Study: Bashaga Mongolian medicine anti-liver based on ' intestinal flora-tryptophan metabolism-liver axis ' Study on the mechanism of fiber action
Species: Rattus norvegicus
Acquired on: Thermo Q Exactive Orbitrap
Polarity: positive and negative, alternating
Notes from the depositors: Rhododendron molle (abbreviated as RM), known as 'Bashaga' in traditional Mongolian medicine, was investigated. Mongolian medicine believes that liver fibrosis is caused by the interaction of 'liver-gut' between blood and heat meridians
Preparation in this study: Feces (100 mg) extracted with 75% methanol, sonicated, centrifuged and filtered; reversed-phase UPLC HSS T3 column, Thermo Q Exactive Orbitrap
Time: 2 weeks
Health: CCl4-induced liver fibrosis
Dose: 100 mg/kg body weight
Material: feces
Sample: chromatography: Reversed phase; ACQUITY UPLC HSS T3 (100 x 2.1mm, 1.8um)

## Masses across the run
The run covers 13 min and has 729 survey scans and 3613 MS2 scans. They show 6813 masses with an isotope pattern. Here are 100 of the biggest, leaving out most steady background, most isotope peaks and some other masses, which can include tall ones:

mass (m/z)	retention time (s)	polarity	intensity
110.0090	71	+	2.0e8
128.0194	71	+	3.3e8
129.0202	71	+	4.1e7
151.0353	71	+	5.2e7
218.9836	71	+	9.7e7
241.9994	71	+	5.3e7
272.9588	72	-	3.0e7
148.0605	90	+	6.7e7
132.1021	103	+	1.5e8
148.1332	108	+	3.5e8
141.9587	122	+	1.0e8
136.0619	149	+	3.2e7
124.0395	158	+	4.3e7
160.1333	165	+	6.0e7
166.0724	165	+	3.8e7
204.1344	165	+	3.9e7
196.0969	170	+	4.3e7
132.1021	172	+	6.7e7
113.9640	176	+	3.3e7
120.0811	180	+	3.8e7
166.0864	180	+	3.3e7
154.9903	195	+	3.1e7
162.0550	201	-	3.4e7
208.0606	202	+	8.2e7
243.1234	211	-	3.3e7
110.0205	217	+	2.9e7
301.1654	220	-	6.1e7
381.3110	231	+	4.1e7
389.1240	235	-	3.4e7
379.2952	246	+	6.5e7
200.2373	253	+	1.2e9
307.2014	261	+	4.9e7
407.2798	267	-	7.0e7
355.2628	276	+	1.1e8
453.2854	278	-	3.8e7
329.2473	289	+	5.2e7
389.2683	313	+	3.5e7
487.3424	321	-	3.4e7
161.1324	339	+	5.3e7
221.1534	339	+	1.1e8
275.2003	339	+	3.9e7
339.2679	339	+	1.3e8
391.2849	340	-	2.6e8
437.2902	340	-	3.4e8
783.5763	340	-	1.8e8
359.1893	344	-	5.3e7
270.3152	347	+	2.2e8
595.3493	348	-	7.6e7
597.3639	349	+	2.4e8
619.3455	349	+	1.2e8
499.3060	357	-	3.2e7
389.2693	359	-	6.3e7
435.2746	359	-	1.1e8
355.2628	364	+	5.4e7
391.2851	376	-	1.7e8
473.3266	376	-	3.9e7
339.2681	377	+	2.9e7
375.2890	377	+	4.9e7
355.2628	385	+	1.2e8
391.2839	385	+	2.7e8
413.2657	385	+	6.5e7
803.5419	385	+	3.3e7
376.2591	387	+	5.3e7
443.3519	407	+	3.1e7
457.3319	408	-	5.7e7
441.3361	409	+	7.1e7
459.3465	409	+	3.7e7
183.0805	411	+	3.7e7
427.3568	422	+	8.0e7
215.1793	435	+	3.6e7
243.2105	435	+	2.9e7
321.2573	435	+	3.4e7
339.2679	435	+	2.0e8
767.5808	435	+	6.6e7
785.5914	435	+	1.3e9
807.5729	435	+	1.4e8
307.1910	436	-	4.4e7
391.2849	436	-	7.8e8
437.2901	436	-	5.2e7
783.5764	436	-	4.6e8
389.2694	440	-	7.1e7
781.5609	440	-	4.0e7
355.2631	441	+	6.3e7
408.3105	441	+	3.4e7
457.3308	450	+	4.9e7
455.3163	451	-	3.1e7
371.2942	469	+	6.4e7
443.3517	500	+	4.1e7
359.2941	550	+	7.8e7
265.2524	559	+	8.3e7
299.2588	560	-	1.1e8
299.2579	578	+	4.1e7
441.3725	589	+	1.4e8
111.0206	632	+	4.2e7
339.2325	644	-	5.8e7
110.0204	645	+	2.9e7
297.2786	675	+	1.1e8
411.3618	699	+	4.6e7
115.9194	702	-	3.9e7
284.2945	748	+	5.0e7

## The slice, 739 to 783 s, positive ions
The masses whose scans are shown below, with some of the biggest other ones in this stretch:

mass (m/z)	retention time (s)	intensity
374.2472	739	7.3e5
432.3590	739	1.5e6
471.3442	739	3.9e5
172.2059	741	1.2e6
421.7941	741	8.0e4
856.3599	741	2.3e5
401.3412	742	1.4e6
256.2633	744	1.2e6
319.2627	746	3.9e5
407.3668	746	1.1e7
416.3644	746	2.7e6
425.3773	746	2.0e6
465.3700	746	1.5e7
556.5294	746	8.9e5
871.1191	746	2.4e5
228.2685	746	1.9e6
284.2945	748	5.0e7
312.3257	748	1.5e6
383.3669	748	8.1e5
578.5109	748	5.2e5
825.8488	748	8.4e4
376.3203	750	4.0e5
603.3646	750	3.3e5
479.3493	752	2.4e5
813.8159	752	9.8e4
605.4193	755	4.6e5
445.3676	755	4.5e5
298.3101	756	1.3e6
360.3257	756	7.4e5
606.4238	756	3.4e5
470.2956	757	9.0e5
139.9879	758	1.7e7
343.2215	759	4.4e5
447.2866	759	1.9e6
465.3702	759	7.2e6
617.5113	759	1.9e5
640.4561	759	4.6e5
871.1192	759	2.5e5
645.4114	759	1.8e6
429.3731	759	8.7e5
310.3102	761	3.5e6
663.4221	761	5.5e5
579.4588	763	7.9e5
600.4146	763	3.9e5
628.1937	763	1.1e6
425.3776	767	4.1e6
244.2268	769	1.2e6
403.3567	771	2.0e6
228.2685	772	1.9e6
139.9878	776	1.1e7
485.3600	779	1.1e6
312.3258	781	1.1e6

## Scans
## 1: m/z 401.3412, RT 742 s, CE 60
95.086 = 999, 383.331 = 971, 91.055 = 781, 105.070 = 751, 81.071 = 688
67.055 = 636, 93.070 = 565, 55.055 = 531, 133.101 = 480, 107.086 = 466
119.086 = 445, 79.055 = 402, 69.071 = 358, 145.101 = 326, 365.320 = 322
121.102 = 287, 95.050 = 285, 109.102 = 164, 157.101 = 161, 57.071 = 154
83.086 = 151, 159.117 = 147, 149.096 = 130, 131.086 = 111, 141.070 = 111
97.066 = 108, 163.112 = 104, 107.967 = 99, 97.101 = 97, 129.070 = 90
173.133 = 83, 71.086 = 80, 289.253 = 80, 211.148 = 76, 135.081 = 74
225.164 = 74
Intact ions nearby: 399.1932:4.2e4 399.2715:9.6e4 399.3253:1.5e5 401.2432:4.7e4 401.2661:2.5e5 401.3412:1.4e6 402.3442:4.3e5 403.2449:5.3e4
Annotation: The ion is C27H45O2+. Estimated probability 1.00. Likely class: Steroids and steroid derivatives.
Peak assignments:
55.055 C4H7+
57.071 C4H9+
67.055 C5H7+
69.071 C5H9+
71.086 C5H11+
79.055 C6H7+
81.071 C6H9+
83.086 C6H11+
91.055 C7H7+
93.070 C7H9+
95.050 C6H7O+
95.086 C7H11+
97.066 C6H9O+
97.101 C7H13+
105.070 C8H9+
107.086 C8H11+
109.102 C8H13+
119.086 C9H11+
121.102 C9H13+
129.070 C10H9+
131.086 C10H11+
133.101 C10H13+
135.081 C9H11O+
141.070 C11H9+
145.101 C11H13+
149.096 C10H13O+
157.101 C12H13+
159.117 C12H15+
163.112 C11H15O+
173.133 C13H17+
289.253 C20H33O+
383.331 C27H43O+ loss of H2O
Possible structures for C27H44O2 [M+H]+ (probability):
alfacalcidol, C=C1C(=CC=C2CCCC3(C)C2CCC3C(C)CCCC(C)C)CC(O)CC1O: 20%
Calcidiol, C=C1CCC(O)CC1=CC=C1CCCC2(C)C1CCC2C(C)CCCC(C)(C)O: 9%
C=C1C(=CC=C2CCCC3(C)C2CCC3C(C)CCCC(C)(C)O)CCCC1O: 6%
C=C1CC(O)C(O)CC1=CC=C1CCCC2(C)C1CCC2C(C)CCCC(C)C: 6%
something else: 59%

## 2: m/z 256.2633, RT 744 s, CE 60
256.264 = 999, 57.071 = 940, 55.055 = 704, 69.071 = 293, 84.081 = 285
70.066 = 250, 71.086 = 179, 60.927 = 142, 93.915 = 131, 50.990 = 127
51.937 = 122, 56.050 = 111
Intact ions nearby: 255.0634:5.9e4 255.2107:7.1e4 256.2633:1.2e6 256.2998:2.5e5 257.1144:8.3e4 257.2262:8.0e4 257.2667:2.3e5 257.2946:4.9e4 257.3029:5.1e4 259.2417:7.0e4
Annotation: C16H34NO+; most likely C16H33NO as [M+H]+. No structure assigned. Estimated probability 0.91.
Peak assignments:
55.055 C4H7+
56.050 C3H6N+
57.071 C4H9+
69.071 C5H9+
70.066 C4H8N+
71.086 C5H11+
84.081 C5H10N+
256.264 C16H34NO+ precursor
Possible structures for C16H33NO [M+H]+ (probability):
1-nitrosohexadecane, CCCCCCCCCCCCCCCCN=O: 23%
something else: 77%

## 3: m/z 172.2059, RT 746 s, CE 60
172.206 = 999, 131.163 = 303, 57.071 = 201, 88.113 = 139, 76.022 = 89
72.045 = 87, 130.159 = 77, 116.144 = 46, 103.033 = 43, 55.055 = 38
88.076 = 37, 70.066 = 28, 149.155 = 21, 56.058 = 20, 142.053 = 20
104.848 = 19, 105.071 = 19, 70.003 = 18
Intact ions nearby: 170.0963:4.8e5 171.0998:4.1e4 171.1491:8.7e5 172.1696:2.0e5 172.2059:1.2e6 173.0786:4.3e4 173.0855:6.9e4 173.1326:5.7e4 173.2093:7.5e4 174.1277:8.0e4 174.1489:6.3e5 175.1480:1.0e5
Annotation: C11H26N+; most likely C11H25N as [M+H]+. No structure assigned.

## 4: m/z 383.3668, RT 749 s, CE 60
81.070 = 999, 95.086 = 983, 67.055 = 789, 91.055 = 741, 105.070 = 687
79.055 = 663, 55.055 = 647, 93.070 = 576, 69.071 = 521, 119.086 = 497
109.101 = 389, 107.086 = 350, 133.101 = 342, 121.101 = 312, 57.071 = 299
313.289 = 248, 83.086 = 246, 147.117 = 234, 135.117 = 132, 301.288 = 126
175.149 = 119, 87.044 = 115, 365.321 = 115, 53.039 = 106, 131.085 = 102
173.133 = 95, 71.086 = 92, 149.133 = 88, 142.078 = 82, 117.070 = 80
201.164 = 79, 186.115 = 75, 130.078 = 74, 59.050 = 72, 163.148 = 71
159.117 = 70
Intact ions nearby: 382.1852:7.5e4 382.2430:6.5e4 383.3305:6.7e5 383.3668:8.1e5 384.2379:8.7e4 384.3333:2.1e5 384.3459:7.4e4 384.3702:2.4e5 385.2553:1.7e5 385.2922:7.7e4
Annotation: The ion is C28H47+. Estimated probability 1.00.
Peak assignments:
53.039 C4H5+
55.055 C4H7+
57.071 C4H9+
67.055 C5H7+
69.071 C5H9+
71.086 C5H11+
79.055 C6H7+
81.070 C6H9+
83.086 C6H11+
91.055 C7H7+
93.070 C7H9+
95.086 C7H11+
105.070 C8H9+
107.086 C8H11+
109.101 C8H13+
117.070 C9H9+
119.086 C9H11+
121.101 C9H13+
131.085 C10H11+
133.101 C10H13+
135.117 C10H15+
147.117 C11H15+
149.133 C11H17+
159.117 C12H15+
163.148 C12H19+
173.133 C13H17+
175.149 C13H19+
201.164 C15H21+
Possible structures (probability):
Campesterol, CC(C)C(C)CCC(C)C1CCC2C3CC=C4CC(O)CCC4(C)C3CCC12C as [M+H-H2O]+: 26%
6alpha-hydroxycampestanol, CC(C)C(C)CCC(C)C1CCC2C3CC(O)C4CC(O)CCC4(C)C3CCC12C as [M+H-2H2O]+: 4%
something else: 70%

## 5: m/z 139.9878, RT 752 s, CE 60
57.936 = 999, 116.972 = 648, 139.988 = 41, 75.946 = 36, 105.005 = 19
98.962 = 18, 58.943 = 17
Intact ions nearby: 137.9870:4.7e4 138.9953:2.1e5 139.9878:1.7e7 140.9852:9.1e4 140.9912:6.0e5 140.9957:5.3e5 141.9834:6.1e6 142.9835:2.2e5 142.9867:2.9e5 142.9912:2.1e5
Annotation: Reads as inorganic or metal-containing ion. Estimated probability 0.80.

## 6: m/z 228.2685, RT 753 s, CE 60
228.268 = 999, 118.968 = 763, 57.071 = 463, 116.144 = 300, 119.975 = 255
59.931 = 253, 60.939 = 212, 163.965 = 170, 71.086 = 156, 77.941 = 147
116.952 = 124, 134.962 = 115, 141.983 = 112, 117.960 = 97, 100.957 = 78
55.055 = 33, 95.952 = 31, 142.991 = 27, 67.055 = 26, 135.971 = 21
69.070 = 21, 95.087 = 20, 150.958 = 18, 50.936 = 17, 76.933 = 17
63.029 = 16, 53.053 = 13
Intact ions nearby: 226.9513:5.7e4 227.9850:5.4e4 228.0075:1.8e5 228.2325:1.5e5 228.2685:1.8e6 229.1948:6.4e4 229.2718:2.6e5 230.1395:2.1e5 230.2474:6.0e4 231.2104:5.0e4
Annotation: Tentative composition C15H34N+. Some main peaks are unassigned, so the spectrum may be mixed.

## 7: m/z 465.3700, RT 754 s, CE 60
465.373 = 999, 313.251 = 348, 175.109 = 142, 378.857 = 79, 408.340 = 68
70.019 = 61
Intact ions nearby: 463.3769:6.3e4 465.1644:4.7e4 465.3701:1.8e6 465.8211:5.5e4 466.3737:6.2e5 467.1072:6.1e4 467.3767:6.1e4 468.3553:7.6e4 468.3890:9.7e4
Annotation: Tentative composition C30H50NaO2+. Estimated probability 0.63.
Peak assignments:
175.109 C10H16NaO+
313.251 C20H34NaO+
465.373 C30H50NaO2+ precursor

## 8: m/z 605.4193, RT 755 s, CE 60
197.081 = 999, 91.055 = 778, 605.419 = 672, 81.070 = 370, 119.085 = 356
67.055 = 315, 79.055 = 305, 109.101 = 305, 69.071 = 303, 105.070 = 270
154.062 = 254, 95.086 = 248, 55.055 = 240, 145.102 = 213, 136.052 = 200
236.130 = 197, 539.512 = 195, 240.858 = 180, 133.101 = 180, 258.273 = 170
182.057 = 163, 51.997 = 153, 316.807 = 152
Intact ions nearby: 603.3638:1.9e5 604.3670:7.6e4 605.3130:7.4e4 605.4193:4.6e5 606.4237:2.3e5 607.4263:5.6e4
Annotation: By mass alone: 145.102 C11H13+, 133.101 C10H13+, 105.070 C8H9+, 95.086 C7H11+, 91.055 C7H7+, 81.070 C6H9+, 69.071 C5H9+, 67.055 C5H7+. Often a marker: 91.055 (benzyl or tropylium); isomers are possible.

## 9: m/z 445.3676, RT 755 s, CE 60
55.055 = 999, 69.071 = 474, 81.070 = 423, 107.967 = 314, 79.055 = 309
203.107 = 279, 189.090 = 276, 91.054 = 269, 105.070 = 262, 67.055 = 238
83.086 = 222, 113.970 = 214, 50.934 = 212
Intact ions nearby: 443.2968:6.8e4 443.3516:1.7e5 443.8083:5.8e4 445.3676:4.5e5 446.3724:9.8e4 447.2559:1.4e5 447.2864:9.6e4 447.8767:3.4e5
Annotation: Tentative composition C29H49O3+. Estimated probability 0.56.
Peak assignments:
55.055 C4H7+
67.055 C5H7+
69.071 C5H9+
79.055 C6H7+
81.070 C6H9+
83.086 C6H11+
91.054 C7H7+
105.070 C8H9+
203.107 C13H15O2+

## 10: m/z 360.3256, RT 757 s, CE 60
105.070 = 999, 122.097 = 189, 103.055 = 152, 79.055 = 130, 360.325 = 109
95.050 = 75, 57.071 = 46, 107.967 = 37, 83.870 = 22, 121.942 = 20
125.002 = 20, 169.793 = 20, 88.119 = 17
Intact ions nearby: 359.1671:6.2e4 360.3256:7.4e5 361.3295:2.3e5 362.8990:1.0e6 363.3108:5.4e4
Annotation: C24H42NO+; most likely C24H41NO as [M+H]+. No structure assigned. Estimated probability 0.95. Likely class: Fatty Acyls.
Peak assignments:
57.071 C4H9+
79.055 C6H7+
95.050 C6H7O+
103.055 C8H7+
105.070 C8H9+
122.097 C8H12N+
360.325 C24H42NO+ precursor

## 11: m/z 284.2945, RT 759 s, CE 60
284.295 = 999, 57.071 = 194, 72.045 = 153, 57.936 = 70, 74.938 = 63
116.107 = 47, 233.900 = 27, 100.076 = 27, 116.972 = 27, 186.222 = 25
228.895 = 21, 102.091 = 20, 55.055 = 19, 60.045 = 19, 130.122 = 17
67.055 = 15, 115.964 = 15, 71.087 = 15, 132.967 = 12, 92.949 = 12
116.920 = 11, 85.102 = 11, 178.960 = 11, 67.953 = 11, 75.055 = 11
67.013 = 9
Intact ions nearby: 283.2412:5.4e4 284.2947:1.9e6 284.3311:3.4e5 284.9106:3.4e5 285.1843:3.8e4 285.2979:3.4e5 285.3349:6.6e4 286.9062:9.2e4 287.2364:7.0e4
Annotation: [M+H]+ of C18H37NO; a weak lead is N,N-dimethylhexadecanamide, CCCCCCCCCCCCCCCC(=O)N(C)C or something close to it. Estimated probability 0.58.
Peak assignments:
55.055 C4H7+
57.071 C4H9+
60.045 C2H6NO+
67.055 C5H7+
71.087 C5H11+
72.045 C3H6NO+
85.102 C6H13+
100.076 C5H10NO+
102.091 C5H12NO+
116.107 C6H14NO+
130.122 C7H16NO+
186.222 C12H28N+ loss of C6H10O
284.295 C18H38NO+ precursor

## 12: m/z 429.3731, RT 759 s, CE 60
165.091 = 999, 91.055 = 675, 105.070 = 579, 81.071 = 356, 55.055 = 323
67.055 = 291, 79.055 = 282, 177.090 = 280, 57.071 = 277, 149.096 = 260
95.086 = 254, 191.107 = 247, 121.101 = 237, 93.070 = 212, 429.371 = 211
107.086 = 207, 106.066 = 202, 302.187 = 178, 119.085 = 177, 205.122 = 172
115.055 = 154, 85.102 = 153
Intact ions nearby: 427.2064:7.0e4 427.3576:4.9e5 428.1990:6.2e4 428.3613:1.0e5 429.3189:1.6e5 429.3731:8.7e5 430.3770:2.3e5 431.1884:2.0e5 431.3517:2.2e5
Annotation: Tentative composition C29H49O2+. A better scan would help confirm this. Estimated probability 0.81.
Peak assignments:
55.055 C4H7+
57.071 C4H9+
67.055 C5H7+
79.055 C6H7+
81.071 C6H9+
85.102 C6H13+
91.055 C7H7+
93.070 C7H9+
95.086 C7H11+
105.070 C8H9+
107.086 C8H11+
115.055 C9H7+
119.085 C9H11+
121.101 C9H13+
149.096 C10H13O+
165.091 C10H13O2+
191.107 C12H15O2+
205.122 C13H17O2+
429.371 C29H49O2+ precursor

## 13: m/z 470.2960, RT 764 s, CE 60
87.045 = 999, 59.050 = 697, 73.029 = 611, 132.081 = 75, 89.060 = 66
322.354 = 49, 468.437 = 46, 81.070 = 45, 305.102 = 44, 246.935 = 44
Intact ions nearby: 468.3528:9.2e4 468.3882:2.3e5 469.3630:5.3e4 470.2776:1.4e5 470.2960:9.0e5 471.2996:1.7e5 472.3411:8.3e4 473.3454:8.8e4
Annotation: Tentative composition C21H44NO10+. Estimated probability 0.57.
Peak assignments:
59.050 C3H7O+
73.029 C3H5O2+
81.070 C6H9+
87.045 C4H7O2+
89.060 C4H9O2+

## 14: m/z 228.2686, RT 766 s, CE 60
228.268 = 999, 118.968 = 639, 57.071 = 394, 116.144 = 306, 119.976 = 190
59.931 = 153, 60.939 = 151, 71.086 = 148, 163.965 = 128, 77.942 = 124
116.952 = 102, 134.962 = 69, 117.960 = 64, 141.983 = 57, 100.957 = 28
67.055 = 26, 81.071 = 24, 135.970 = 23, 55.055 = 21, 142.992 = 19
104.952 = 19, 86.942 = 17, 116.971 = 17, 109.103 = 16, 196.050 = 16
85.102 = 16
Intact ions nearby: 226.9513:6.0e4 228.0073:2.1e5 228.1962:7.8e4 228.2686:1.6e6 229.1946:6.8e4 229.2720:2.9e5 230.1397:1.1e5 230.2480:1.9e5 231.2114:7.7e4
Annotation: Tentative composition C15H34N+.

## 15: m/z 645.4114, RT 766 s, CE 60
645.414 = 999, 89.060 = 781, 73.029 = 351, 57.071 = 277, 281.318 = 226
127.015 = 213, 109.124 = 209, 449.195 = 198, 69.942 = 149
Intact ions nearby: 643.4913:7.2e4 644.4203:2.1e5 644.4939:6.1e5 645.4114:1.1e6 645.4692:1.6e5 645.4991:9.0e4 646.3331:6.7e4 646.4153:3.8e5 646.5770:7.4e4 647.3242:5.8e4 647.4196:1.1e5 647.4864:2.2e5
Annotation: By mass alone: 89.060 C4H9O2+, 73.029 C3H5O2+. Often a marker: 89.060 (polyethylene glycol unit); isomers are possible.

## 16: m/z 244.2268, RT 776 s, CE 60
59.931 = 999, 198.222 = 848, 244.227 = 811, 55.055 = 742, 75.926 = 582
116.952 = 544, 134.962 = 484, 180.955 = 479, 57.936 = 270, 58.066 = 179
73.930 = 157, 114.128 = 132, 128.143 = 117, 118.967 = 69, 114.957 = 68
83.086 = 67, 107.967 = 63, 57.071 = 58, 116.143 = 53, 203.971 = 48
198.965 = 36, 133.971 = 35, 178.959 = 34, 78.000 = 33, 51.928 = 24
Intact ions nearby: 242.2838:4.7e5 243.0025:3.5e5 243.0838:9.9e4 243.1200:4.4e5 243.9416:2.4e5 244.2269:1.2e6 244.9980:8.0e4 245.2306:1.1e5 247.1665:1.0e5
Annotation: C14H30NO2+; most likely C14H29NO2 as [M+H]+. No structure assigned. Some main peaks are unassigned, so the spectrum may be mixed.

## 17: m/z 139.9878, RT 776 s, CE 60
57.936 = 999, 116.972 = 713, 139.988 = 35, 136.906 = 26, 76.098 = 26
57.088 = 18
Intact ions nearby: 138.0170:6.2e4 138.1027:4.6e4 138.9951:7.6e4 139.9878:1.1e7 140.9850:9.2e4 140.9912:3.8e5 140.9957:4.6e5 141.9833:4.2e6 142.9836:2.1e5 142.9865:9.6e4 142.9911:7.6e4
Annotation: Reads as inorganic or metal-containing ion. Estimated probability 0.65.

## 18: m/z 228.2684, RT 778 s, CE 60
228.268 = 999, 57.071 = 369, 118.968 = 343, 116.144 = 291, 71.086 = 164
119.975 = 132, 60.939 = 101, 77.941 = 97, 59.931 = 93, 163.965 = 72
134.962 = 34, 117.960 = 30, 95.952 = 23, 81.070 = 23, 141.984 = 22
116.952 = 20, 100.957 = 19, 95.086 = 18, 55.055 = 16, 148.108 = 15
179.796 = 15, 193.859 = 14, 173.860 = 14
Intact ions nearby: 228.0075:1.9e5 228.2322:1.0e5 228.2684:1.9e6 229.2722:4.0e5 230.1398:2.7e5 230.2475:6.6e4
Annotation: Tentative composition C15H34N+.

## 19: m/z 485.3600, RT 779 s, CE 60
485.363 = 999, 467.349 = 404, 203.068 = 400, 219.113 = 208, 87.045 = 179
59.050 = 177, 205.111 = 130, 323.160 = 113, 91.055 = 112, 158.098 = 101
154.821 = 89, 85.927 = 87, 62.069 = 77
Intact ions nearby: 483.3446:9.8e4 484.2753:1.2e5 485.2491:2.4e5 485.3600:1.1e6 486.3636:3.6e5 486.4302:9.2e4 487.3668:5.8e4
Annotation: By mass alone: 91.055 C7H7+, 87.045 C4H7O2+. Often a marker: 91.055 (benzyl or tropylium); isomers are possible.

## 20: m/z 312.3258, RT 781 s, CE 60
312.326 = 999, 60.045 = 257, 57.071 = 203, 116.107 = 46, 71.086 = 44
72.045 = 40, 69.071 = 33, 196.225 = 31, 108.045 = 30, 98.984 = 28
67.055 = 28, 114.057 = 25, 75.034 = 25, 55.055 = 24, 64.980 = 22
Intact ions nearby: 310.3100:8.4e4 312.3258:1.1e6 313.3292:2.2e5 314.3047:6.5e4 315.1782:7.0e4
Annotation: C20H42NO+; most likely C20H41NO as [M+H]+. No structure assigned. Estimated probability 0.96.
Peak assignments:
55.055 C4H7+
57.071 C4H9+
60.045 C2H6NO+
67.055 C5H7+
69.071 C5H9+
71.086 C5H11+
72.045 C3H6NO+
116.107 C6H14NO+
312.326 C20H42NO+ precursor

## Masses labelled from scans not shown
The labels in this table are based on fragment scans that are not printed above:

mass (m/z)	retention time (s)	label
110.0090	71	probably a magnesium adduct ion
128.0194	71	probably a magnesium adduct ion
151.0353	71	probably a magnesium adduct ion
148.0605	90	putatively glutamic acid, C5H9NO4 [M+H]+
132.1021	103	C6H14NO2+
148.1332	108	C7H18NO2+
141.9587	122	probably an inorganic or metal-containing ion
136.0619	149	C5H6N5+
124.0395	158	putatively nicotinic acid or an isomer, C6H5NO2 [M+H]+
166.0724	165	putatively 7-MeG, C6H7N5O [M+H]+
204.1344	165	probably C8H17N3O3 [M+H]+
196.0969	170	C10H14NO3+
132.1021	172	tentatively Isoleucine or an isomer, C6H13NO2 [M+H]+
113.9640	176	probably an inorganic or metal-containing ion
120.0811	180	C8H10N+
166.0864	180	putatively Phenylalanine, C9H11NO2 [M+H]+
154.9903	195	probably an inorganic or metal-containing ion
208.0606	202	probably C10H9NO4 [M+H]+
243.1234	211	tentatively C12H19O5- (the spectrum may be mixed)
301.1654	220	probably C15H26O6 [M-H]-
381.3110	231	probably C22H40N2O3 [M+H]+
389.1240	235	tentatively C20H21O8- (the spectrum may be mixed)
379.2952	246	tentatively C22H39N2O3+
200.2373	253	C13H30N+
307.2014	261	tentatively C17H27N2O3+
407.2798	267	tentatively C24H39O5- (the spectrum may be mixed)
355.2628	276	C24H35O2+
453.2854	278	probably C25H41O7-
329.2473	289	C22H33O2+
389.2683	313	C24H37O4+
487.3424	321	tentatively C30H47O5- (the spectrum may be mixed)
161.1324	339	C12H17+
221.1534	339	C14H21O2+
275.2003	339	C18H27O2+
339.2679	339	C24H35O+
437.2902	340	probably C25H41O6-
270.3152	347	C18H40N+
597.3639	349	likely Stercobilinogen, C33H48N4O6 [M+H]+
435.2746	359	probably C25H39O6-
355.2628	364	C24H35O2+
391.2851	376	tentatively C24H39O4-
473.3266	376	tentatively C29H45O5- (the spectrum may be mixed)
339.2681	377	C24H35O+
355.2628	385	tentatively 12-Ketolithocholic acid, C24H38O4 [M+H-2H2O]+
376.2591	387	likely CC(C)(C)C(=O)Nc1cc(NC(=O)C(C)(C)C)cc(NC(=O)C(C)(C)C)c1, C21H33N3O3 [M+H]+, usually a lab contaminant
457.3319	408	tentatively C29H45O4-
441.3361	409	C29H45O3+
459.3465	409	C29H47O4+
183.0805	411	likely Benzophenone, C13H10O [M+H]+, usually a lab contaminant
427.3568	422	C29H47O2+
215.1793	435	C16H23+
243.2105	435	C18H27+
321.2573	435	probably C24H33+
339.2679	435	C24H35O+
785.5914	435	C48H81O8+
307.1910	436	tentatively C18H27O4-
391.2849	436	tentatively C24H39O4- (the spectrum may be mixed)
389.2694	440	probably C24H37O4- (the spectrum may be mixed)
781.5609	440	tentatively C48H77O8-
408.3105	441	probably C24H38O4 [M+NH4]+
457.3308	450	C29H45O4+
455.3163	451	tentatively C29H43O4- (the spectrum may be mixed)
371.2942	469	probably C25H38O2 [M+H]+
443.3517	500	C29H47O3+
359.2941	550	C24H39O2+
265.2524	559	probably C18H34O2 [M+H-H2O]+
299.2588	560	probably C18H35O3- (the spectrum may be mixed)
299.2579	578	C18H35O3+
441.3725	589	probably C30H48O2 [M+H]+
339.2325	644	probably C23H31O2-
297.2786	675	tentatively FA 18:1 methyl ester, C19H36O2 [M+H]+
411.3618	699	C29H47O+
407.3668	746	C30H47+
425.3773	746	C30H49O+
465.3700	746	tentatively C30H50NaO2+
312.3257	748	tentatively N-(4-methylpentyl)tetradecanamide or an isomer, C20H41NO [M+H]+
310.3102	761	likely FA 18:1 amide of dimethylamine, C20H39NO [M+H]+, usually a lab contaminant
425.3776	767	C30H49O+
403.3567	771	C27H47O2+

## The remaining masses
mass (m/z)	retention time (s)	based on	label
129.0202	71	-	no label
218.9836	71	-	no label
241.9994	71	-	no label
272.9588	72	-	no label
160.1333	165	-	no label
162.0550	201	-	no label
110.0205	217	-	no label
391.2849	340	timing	probably [M-H]- of the molecule that gives 437.2902 (C24H40O4)
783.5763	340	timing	probably [2M-H]- of the molecule that gives 437.2902 (C24H40O4)
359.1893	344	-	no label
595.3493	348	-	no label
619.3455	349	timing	probably [M+Na]+ of the molecule that gives 597.3639 (likely Stercobilinogen)
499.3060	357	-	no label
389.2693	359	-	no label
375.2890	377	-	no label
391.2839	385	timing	probably [M+H]+ of the molecule that gives 355.2628 (tentatively 12-Ketolithocholic acid)
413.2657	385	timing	probably [M+Na]+ of the molecule that gives 355.2628 (tentatively 12-Ketolithocholic acid)
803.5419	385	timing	probably [2M+Na]+ of the molecule that gives 355.2628 (tentatively 12-Ketolithocholic acid)
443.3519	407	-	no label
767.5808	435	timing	probably [M+H-H2O]+ of the molecule that gives 785.5914 (C48H80O8)
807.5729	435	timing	probably [M+Na]+ of the molecule that gives 785.5914 (C48H80O8)
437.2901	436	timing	probably [M+HCOO]- of the molecule that gives 391.2849 (tentatively C24H40O4)
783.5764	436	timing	probably [2M-H]- of the molecule that gives 391.2849 (tentatively C24H40O4)
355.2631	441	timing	probably [M+H-2H2O]+ of the molecule that gives 408.3105 (C24H38O4)
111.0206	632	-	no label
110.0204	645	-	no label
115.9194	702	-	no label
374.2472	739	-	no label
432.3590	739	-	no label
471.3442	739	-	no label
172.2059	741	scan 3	probably C11H25N [M+H]+
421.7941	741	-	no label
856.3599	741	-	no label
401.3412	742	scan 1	C27H45O2+
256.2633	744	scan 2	probably C16H33NO [M+H]+
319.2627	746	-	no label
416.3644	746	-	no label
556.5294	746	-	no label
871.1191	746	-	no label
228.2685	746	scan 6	tentatively C15H34N+ (the spectrum may be mixed)
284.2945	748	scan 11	tentatively N,N-dimethylhexadecanamide or an isomer, C18H37NO [M+H]+, usually a lab contaminant
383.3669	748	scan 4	C28H47+
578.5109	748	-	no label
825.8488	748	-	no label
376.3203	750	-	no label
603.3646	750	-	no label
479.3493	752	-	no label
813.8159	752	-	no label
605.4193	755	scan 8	no label
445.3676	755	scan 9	tentatively C29H49O3+
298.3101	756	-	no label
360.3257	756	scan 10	probably C24H41NO [M+H]+
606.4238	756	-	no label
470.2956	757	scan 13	tentatively C21H44NO10+
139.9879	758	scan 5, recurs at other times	probably an inorganic or metal-containing ion (perhaps background, or a peak's tail)
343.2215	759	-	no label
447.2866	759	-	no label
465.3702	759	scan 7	tentatively C30H50NaO2+
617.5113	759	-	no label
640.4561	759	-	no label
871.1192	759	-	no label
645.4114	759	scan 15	no label
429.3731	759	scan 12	tentatively C29H49O2+
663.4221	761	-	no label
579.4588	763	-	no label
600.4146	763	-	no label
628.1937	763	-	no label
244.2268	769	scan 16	probably C14H29NO2 [M+H]+ (the spectrum may be mixed)
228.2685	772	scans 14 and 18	tentatively C15H34N+
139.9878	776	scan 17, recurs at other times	probably an inorganic or metal-containing ion (perhaps background, or a peak's tail)
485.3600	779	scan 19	no label
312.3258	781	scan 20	probably C20H41NO [M+H]+

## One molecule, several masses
- At 340 s, 3 masses probably come from one molecule, C24H40O4: 437.2902 [M+HCOO]-, 391.2849 [M-H]- and 783.5763 [2M-H]-.
- At 349 s, 2 masses probably come from one molecule, likely Stercobilinogen (C33H48N4O6): 597.3639 [M+H]+ and 619.3455 [M+Na]+.
- At 385 s, 4 masses probably come from one molecule, tentatively 12-Ketolithocholic acid (C24H38O4): 355.2628 [M+H-2H2O]+, 391.2839 [M+H]+, 413.2657 [M+Na]+ and 803.5419 [2M+Na]+.
- At 435 s, 3 masses probably come from one molecule, C48H80O8: 785.5914 [M+H]+, 807.5729 [M+Na]+ and 767.5808 [M+H-H2O]+.
- At 436 s, 3 masses probably come from one molecule, C24H40O4: 391.2849 [M-H]-, 437.2901 [M+HCOO]- and 783.5764 [2M-H]-.
- At 441 s, 2 masses probably come from one molecule, C24H38O4: 408.3105 [M+NH4]+ and 355.2631 [M+H-2H2O]+.